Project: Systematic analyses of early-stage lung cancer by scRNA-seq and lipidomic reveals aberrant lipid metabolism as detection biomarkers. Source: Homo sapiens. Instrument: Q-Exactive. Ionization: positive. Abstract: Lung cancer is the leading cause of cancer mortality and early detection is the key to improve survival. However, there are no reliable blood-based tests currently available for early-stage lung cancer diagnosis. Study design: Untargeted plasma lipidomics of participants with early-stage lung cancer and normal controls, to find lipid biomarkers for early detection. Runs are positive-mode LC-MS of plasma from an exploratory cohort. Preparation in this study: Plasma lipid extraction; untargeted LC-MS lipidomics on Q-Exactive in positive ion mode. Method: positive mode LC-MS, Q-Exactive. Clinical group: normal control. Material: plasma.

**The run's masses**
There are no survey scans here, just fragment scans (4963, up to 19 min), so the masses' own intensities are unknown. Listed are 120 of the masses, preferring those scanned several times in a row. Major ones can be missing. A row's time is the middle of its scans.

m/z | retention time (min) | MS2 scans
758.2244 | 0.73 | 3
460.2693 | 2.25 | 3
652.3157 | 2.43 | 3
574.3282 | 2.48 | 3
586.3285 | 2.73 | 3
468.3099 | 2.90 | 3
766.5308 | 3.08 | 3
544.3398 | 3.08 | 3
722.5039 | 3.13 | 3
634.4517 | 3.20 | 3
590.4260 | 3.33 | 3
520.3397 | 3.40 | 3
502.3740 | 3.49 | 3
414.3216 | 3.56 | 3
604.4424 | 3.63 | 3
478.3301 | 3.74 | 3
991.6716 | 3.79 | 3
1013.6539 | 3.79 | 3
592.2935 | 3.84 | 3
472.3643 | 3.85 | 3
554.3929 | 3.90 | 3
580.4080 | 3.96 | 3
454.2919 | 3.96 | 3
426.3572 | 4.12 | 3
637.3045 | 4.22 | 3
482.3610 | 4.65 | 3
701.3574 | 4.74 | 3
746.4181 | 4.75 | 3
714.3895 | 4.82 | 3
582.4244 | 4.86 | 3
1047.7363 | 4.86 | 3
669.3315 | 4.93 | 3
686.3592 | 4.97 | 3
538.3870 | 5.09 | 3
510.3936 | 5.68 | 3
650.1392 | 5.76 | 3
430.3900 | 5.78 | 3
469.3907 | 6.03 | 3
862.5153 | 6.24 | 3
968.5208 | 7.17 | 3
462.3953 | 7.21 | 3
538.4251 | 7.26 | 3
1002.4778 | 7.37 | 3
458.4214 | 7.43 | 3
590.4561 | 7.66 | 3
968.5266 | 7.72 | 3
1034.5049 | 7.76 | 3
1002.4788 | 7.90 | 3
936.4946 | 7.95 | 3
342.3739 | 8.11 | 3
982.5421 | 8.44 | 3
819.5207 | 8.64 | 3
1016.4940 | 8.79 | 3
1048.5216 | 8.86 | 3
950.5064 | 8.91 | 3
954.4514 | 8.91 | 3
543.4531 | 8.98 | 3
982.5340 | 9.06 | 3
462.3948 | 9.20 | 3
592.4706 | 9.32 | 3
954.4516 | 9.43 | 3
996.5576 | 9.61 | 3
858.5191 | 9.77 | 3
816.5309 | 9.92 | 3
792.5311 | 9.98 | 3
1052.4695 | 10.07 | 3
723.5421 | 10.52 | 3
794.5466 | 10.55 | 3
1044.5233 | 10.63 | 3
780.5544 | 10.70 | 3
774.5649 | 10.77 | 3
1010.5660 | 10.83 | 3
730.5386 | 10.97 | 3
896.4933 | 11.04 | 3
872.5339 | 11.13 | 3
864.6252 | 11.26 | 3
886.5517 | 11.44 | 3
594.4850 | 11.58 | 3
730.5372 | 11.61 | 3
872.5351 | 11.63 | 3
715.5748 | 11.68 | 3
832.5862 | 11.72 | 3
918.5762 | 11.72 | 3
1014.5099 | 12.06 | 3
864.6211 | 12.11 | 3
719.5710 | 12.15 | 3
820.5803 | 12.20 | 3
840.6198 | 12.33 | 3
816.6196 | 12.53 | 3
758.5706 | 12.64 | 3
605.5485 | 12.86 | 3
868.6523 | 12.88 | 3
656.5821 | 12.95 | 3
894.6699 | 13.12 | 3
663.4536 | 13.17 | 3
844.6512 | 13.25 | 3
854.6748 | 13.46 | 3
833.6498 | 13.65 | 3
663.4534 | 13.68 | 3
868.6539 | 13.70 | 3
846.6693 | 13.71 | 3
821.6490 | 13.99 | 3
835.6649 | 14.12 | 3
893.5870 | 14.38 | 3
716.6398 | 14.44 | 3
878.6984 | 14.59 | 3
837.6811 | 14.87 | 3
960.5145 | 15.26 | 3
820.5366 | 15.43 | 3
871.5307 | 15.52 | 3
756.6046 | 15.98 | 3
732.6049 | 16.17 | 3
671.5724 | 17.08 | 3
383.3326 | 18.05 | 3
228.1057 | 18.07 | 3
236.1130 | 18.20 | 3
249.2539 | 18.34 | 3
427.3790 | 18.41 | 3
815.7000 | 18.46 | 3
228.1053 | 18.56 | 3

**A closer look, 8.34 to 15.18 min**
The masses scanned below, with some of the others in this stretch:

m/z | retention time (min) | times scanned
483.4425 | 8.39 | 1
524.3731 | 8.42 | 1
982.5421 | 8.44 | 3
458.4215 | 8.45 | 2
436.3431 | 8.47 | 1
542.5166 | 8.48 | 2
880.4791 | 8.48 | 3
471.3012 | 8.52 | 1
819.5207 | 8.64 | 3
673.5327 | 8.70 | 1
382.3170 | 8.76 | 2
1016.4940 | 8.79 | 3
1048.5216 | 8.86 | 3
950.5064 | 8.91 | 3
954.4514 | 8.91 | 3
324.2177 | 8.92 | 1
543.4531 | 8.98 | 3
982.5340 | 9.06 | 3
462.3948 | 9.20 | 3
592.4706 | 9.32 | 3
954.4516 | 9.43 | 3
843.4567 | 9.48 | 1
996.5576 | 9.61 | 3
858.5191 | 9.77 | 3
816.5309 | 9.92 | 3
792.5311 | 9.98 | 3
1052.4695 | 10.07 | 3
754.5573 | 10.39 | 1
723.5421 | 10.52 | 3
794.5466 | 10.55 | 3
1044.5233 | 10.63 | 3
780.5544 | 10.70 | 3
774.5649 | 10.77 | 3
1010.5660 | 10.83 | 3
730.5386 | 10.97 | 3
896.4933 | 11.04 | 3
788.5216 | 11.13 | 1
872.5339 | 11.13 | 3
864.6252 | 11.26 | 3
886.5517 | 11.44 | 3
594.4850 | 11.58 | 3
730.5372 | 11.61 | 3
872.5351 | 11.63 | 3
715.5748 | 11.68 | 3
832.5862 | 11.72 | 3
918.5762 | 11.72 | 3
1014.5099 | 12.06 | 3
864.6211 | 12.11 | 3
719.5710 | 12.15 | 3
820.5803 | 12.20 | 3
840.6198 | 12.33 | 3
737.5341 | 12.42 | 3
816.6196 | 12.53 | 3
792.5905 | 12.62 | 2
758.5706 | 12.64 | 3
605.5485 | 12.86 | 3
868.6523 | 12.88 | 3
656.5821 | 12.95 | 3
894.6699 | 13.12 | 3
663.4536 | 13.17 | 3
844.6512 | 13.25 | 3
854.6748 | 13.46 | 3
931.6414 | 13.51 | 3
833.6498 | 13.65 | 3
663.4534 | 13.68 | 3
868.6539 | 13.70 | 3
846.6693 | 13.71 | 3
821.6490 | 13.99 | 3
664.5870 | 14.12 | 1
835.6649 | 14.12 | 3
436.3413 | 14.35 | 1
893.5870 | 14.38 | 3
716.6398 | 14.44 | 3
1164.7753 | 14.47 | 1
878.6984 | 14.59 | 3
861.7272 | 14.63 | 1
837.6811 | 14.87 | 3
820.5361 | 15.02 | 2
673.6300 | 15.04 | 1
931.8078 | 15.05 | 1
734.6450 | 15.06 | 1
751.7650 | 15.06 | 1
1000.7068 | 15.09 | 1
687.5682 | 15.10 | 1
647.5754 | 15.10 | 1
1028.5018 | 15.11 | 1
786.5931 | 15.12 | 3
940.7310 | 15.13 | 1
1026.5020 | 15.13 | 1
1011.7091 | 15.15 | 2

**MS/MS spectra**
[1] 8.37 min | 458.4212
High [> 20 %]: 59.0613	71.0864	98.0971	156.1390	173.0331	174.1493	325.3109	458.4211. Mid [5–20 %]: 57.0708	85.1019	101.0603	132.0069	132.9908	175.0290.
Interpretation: Composition C27H56NO4+; not identified further. (p = 0.97). Class: Fatty Acyls.
Annotated peaks: 458.4211 precursor; 325.3109 C21H41O2+ loss of C6H15NO2; 174.1493 C9H20NO2+; 156.1390 C9H18NO+; 101.0603 C5H9O2+; 98.0971 C6H12N+; 85.1019 C6H13+; 71.0864 C5H11+; 57.0708 C4H9+
Structure candidates for C27H55NO4 [M+H]+, most likely first: CCCCCCCCCCCCCCCCCC(=O)OC(C)CN(CC(C)O)CC(C)O (in silico), p=0.12; not listed, p=0.88

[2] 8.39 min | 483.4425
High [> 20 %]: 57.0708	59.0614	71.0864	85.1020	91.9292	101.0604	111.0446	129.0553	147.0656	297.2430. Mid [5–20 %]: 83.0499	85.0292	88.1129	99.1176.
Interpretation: C30H59O4+; most likely C30H58O4 as [M+H]+. No structure assigned. (p = 0.98). Class: Fatty Acyls.
Annotated peaks: 297.2430 C18H33O3+ loss of C12H26O; 147.0656 C6H11O4+; 129.0553 C6H9O3+; 111.0446 C6H7O2+; 101.0604 C5H9O2+; 99.1176 C7H15+; 85.1020 C6H13+; 85.0292 C4H5O2+; 83.0499 C5H7O+; 71.0864 C5H11+; 57.0708 C4H9+
Structure candidates for C30H58O4 [M+H]+, most likely first: bis(10-methylundecyl) hexanedioate, CC(C)CCCCCCCCCOC(=O)CCCCC(=O)OCCCCCCCCCC(C)C, p=0.24; didodecyl hexanedioate, CCCCCCCCCCCCOC(=O)CCCCC(=O)OCCCCCCCCCCCC, p=0.09; bis(2-ethyldecyl) hexanedioate, CCCCCCCCC(CC)COC(=O)CCCCC(=O)OCC(CC)CCCCCCCC, p=0.05; bis(2-butyloctyl) hexanedioate, CCCCCCC(CCCC)COC(=O)CCCCC(=O)OCC(CCCC)CCCCCC, p=0.04; not listed, p=0.58

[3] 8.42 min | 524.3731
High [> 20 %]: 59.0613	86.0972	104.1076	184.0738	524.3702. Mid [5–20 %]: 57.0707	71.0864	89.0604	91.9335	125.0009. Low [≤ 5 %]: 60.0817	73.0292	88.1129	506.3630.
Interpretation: Level 3: LPC 18:0 | C26H54NO7P | [M+H]+.
Annotated peaks: 524.3702 precursor; 125.0009 C2H6O4P+; 104.1076 C5H14NO+; 86.0972 C5H12N+; 73.0292 C3H5O2+; 71.0864 C5H11+; 60.0817 C3H10N+; 57.0707 C4H9+

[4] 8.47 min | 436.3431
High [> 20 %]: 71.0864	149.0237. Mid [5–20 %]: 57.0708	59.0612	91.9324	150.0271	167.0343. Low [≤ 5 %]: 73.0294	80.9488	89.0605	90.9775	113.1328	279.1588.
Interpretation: Composition C26H46NO4+; not identified further. (p = 0.98). Class: Benzene and substituted derivatives.
Annotated peaks: 167.0343 C8H7O4+; 149.0237 C8H5O3+; 71.0864 C5H11+; 57.0708 C4H9+

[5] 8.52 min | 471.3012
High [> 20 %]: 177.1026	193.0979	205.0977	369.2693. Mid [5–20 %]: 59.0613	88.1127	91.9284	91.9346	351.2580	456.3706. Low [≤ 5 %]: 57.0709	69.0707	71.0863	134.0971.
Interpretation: Tentative formulas, best first: C31H39N2O2+ 0.72. Top candidate: [M+H]+ of C31H38N2O2. Under C31H39N2O2+: assigned ions: 205.0977 C11H13N2O2+, 193.0979 C10H13N2O2+, 177.1026 C10H13N2O+, 134.0971 C9H12N+, 88.1127 C5H14N+, 59.0613 C2H7N2+.

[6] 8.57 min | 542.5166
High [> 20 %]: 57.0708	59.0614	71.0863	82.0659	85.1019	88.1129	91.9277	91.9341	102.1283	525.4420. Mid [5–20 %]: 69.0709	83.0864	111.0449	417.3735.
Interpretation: By mass alone: 102.1283 C6H16N+, 88.1129 C5H14N+, 85.1019 C6H13+, 83.0864 C6H11+, 82.0659 C5H8N+, 71.0863 C5H11+, 69.0709 C5H9+, 59.0614 C2H7N2+, 57.0708 C4H9+.

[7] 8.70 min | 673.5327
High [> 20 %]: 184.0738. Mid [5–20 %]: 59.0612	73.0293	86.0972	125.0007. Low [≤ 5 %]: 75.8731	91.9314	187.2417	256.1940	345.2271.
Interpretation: C37H74N2O6P+; most likely C37H73N2O6P as [M+H]+. No structure assigned. (p = 0.97). Class: Sphingolipids.
Annotated peaks: 125.0007 C2H6O4P+; 86.0972 C5H12N+; 73.0293 C3H5O2+; 59.0612 C2H7N2+

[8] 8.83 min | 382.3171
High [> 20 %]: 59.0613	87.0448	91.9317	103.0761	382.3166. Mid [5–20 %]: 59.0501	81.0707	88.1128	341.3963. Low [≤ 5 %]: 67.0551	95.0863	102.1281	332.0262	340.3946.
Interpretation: By mass alone: 102.1281 C6H16N+, 95.0863 C7H11+, 88.1128 C5H14N+, 87.0448 C4H7O2+, 81.0707 C6H9+, 67.0551 C5H7+, 59.0613 C2H7N2+, 59.0501 C3H7O+.

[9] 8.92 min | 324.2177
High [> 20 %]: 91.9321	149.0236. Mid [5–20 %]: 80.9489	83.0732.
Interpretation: Composition C18H30NO4+; not identified further. (p = 0.93). Class: Benzene and substituted derivatives.
Annotated peaks: 149.0236 C8H5O3+
Structure candidates for C18H26O4 [M+NH4]+, most likely first: Dipentyl phthalate, CCCCCOC(=O)c1ccccc1C(=O)OCCCCC, p=0.21; not listed, p=0.79

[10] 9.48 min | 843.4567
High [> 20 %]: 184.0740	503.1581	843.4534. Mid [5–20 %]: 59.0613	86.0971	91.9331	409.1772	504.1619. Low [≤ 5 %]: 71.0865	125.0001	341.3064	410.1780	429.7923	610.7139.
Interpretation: By mass alone: 86.0971 C5H12N+, 59.0613 C2H7N2+.

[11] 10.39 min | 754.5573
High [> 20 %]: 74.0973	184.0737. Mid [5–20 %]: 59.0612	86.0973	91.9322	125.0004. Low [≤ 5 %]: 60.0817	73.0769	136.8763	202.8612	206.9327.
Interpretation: By mass alone: 86.0973 C5H12N+, 74.0973 C4H12N+, 59.0612 C2H7N2+.

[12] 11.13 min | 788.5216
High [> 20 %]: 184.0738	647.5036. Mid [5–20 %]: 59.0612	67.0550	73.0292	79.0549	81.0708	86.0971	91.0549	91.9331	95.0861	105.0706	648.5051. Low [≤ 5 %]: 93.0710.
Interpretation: Composition C45H75NO8P+; not identified further. (p = 1.00). Class: Glycerophospholipids.
Annotated peaks: 105.0706 C8H9+; 95.0861 C7H11+; 93.0710 C7H9+; 91.0549 C7H7+; 86.0971 C5H12N+; 81.0708 C6H9+; 79.0549 C6H7+; 73.0292 C3H5O2+; 67.0550 C5H7+

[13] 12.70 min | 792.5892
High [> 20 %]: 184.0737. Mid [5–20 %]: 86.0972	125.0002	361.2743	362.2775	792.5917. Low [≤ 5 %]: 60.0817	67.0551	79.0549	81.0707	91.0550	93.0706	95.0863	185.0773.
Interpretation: ether phosphatidylcholine; PC O-38:6; C46H82NO7P; [M+H]+.
Annotated peaks: 792.5917 precursor; 361.2743 C23H37O3+; 125.0002 C2H6O4P+; 86.0972 C5H12N+; 81.0707 C6H9+

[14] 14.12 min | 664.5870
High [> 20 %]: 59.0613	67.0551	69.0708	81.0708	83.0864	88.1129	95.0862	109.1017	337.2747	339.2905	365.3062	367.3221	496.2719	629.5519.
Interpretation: Composition C41H78NO5+; not identified further. (p = 1.00). Class: Glycerolipids.
Annotated peaks: 629.5519 C41H73O4+ loss of H2O + NH3; 367.3221 C23H43O3+; 365.3062 C23H41O3+; 339.2905 C21H39O3+; 337.2747 C21H37O3+; 109.1017 C8H13+; 95.0862 C7H11+; 83.0864 C6H11+; 81.0708 C6H9+; 69.0708 C5H9+; 67.0551 C5H7+

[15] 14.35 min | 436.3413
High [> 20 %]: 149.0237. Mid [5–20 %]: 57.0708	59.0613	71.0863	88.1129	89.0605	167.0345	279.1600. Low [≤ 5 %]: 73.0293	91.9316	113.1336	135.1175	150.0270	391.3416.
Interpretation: C26H46NO4+; most likely C26H42O4 as [M+NH4]+. No structure assigned. (p = 0.89). Class: Benzene and substituted derivatives.
Annotated peaks: 279.1600 C16H23O4+ loss of C10H23N; 167.0345 C8H7O4+; 149.0237 C8H5O3+; 71.0863 C5H11+; 57.0708 C4H9+
Structure candidates for C26H42O4 [M+NH4]+, most likely first: Dinonyl phthalate, CCCCCCCCCOC(=O)c1ccccc1C(=O)OCCCCCCCCC, p=0.11; Octyl decyl phthalate, CCCCCCCCCCOC(=O)c1ccccc1C(=O)OCCCCCCCC, p=0.05; 1-O-heptyl 2-O-undecyl benzene-1,2-dicarboxylate, CCCCCCCCCCCOC(=O)c1ccccc1C(=O)OCCCCCCC, p=0.04; bis(2-ethylheptyl) benzene-1,2-dicarboxylate, CCCCCC(CC)COC(=O)c1ccccc1C(=O)OCC(CC)CCCCC, p=0.03; not listed, p=0.77

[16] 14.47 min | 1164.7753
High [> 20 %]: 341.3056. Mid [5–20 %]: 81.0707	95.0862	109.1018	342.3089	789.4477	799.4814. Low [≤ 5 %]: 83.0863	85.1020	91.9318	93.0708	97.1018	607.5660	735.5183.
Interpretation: By mass alone: 109.1018 C8H13+, 95.0862 C7H11+, 81.0707 C6H9+.

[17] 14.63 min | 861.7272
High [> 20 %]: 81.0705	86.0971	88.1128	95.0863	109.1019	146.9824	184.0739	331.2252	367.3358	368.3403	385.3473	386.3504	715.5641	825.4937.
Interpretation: By mass alone: 109.1019 C8H13+, 95.0863 C7H11+, 88.1128 C5H14N+, 86.0971 C5H12N+, 81.0705 C6H9+.

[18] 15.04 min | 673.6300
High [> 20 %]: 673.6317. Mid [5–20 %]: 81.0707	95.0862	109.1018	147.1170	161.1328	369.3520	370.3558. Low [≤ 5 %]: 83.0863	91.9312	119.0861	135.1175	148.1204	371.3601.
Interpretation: By mass alone: 135.1175 C10H15+, 119.0861 C9H11+, 109.1018 C8H13+, 95.0862 C7H11+, 83.0863 C6H11+, 81.0707 C6H9+.

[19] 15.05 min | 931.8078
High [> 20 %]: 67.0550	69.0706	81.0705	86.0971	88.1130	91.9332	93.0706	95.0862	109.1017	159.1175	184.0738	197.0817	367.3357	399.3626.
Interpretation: By mass alone: 159.1175 C12H15+, 109.1017 C8H13+, 95.0862 C7H11+, 93.0706 C7H9+, 88.1130 C5H14N+, 86.0971 C5H12N+, 81.0705 C6H9+, 69.0706 C5H9+, 67.0550 C5H7+.

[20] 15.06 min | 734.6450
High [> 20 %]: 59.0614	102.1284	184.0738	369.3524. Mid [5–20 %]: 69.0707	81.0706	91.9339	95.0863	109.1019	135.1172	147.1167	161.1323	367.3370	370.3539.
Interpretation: By mass alone: 109.1019 C8H13+, 102.1284 C6H16N+, 95.0863 C7H11+, 81.0706 C6H9+, 69.0707 C5H9+, 59.0614 C2H7N2+.

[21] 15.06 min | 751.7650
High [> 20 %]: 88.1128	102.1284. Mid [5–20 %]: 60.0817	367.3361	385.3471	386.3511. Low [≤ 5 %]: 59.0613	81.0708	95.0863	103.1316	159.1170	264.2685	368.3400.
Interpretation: Tentative formulas, best first: C48H99N2O3+ 0.23. By mass alone: 102.1284 C6H16N+, 88.1128 C5H14N+, 60.0817 C3H10N+.

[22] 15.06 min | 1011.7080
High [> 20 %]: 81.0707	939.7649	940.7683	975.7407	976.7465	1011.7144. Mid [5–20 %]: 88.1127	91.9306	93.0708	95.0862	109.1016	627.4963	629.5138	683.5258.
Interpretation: Mass differences fit HCl to 975.7407. By mass alone: 109.1016 C8H13+, 95.0862 C7H11+, 93.0708 C7H9+, 88.1127 C5H14N+, 81.0707 C6H9+.

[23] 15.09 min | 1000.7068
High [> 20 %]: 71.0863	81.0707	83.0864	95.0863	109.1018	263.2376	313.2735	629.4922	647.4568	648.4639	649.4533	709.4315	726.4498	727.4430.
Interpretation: By mass alone: 109.1018 C8H13+, 95.0863 C7H11+, 83.0864 C6H11+, 81.0707 C6H9+, 71.0863 C5H11+.

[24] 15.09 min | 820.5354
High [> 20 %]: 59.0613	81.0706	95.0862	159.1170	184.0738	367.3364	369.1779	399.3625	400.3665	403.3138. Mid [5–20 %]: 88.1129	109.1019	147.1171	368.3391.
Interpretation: By mass alone: 109.1019 C8H13+, 95.0862 C7H11+, 88.1129 C5H14N+, 81.0706 C6H9+, 59.0613 C2H7N2+.

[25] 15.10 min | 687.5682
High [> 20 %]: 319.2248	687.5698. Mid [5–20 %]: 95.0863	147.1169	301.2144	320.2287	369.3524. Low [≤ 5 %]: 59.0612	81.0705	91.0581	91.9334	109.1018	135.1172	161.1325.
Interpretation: Tentative composition C45H76NaO3+. (p = 0.57).
Annotated peaks: 687.5698 precursor; 319.2248 C18H32NaO3+; 301.2144 C18H30NaO2+; 161.1325 C12H17+; 147.1169 C11H15+; 135.1172 C10H15+; 109.1018 C8H13+; 95.0863 C7H11+; 81.0705 C6H9+

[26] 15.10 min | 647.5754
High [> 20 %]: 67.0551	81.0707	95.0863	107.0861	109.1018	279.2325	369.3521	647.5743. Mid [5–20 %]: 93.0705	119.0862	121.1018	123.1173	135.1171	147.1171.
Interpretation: A weak lead: CE 18:3, C45H74O2, [M+H]+. (p = 0.58).
Annotated peaks: 647.5743 precursor; 369.3521 C27H45+; 279.2325 C18H31O2+; 147.1171 C11H15+; 135.1171 C10H15+; 123.1173 C9H15+; 121.1018 C9H13+; 119.0862 C9H11+; 109.1018 C8H13+; 107.0861 C8H11+; 95.0863 C7H11+; 93.0705 C7H9+; 81.0707 C6H9+; 67.0551 C5H7+

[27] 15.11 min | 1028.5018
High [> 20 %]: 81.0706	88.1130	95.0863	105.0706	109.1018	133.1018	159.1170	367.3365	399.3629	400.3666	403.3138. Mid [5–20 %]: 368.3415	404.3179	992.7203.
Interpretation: By mass alone: 133.1018 C10H13+, 109.1018 C8H13+, 105.0706 C8H9+, 95.0863 C7H11+, 88.1130 C5H14N+, 81.0706 C6H9+.

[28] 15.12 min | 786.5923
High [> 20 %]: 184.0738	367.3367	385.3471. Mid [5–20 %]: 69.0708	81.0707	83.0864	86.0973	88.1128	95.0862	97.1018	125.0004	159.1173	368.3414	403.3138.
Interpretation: By mass alone: 97.1018 C7H13+, 95.0862 C7H11+, 88.1128 C5H14N+, 86.0973 C5H12N+, 83.0864 C6H11+, 81.0707 C6H9+, 69.0708 C5H9+.

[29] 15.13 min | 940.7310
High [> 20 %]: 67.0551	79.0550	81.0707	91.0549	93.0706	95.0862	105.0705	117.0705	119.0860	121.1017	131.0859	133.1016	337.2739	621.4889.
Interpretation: Tentative composition C61H98NO6+. This scan alone may not settle the call. (p = 0.66).
Annotated peaks: 621.4889 C41H65O4+; 337.2739 C21H37O3+; 133.1016 C10H13+; 131.0859 C10H11+; 121.1017 C9H13+; 119.0860 C9H11+; 117.0705 C9H9+; 105.0705 C8H9+; 95.0862 C7H11+; 93.0706 C7H9+; 91.0549 C7H7+; 81.0707 C6H9+; 79.0550 C6H7+; 67.0551 C5H7+

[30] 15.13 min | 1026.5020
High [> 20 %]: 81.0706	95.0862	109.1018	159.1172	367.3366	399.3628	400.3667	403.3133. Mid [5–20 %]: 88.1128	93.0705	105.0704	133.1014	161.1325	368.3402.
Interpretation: By mass alone: 109.1018 C8H13+, 105.0704 C8H9+, 95.0862 C7H11+, 93.0705 C7H9+, 88.1128 C5H14N+, 81.0706 C6H9+.

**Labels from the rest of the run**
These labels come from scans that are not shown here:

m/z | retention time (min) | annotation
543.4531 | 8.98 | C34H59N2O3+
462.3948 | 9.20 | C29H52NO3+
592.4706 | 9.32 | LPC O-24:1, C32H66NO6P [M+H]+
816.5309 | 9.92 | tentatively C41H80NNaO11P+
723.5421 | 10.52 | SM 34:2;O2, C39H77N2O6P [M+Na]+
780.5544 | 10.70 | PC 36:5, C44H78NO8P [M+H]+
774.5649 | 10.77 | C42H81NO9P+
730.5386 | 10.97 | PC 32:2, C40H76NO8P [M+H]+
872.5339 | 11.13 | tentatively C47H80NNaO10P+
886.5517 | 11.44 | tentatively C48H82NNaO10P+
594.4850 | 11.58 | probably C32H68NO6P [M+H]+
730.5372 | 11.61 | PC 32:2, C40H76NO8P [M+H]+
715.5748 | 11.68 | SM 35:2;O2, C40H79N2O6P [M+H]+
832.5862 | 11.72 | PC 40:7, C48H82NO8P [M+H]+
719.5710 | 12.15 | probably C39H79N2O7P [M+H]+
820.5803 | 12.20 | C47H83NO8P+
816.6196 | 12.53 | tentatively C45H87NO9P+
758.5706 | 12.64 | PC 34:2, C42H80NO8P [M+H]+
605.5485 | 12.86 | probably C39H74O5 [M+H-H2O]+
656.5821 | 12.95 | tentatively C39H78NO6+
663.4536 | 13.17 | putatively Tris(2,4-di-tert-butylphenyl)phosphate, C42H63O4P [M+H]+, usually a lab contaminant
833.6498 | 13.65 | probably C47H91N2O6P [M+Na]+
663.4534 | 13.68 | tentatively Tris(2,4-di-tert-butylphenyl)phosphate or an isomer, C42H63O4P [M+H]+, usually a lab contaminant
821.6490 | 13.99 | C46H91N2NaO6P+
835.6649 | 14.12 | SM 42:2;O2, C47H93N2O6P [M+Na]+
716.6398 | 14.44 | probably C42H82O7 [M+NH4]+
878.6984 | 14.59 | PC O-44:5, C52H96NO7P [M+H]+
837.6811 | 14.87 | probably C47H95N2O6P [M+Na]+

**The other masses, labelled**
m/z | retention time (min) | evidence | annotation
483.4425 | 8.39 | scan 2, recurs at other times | probably C30H58O4 [M+H]+ (perhaps background, or a peak's tail)
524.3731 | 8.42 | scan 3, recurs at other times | LPC 18:0, C26H54NO7P [M+H]+ (perhaps background, or a peak's tail)
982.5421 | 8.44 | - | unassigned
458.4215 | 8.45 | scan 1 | C27H56NO4+
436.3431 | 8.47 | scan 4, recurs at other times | C26H46NO4+ (perhaps background, or a peak's tail)
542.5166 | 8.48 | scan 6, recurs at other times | unassigned (perhaps background, or a peak's tail)
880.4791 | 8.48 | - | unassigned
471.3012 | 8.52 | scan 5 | unassigned
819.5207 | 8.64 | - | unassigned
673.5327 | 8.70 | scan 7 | probably C37H73N2O6P [M+H]+
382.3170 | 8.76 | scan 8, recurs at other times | unassigned (perhaps background, or a peak's tail)
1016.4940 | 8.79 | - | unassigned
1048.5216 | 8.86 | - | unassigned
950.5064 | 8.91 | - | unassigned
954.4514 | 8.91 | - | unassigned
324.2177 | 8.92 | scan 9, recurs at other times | C18H30NO4+ (perhaps background, or a peak's tail)
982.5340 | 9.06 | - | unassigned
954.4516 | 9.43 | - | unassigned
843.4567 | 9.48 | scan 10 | unassigned
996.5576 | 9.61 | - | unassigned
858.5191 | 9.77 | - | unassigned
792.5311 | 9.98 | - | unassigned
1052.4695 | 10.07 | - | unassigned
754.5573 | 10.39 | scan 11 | unassigned
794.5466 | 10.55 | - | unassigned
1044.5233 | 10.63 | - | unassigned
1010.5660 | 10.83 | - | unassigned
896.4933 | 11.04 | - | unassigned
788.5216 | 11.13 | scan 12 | C45H75NO8P+
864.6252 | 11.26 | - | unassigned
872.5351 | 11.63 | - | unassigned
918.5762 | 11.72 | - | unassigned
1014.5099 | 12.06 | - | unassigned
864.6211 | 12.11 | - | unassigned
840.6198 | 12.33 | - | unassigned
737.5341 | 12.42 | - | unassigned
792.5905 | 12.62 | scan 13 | PC O-38:6, C46H82NO7P [M+H]+
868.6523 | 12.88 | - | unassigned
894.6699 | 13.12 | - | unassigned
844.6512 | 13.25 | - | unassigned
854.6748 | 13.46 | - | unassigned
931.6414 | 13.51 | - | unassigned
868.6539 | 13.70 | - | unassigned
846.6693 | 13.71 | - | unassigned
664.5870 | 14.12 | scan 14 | C41H78NO5+
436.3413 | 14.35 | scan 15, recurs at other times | probably C26H42O4 [M+NH4]+ (perhaps background, or a peak's tail)
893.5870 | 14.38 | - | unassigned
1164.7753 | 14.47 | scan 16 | unassigned
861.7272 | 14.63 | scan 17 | unassigned
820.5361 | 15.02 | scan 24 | unassigned
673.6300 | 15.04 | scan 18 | unassigned
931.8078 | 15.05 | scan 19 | unassigned
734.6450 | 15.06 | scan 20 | unassigned
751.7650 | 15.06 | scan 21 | unassigned
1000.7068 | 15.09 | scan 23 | unassigned
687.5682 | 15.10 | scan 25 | tentatively C45H76NaO3+
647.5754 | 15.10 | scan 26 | tentatively CE 18:3, C45H74O2 [M+H]+
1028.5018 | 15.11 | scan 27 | unassigned
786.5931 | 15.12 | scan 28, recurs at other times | unassigned (perhaps background, or a peak's tail)
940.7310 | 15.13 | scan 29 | tentatively C61H98NO6+
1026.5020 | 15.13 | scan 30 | unassigned
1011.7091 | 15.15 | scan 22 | unassigned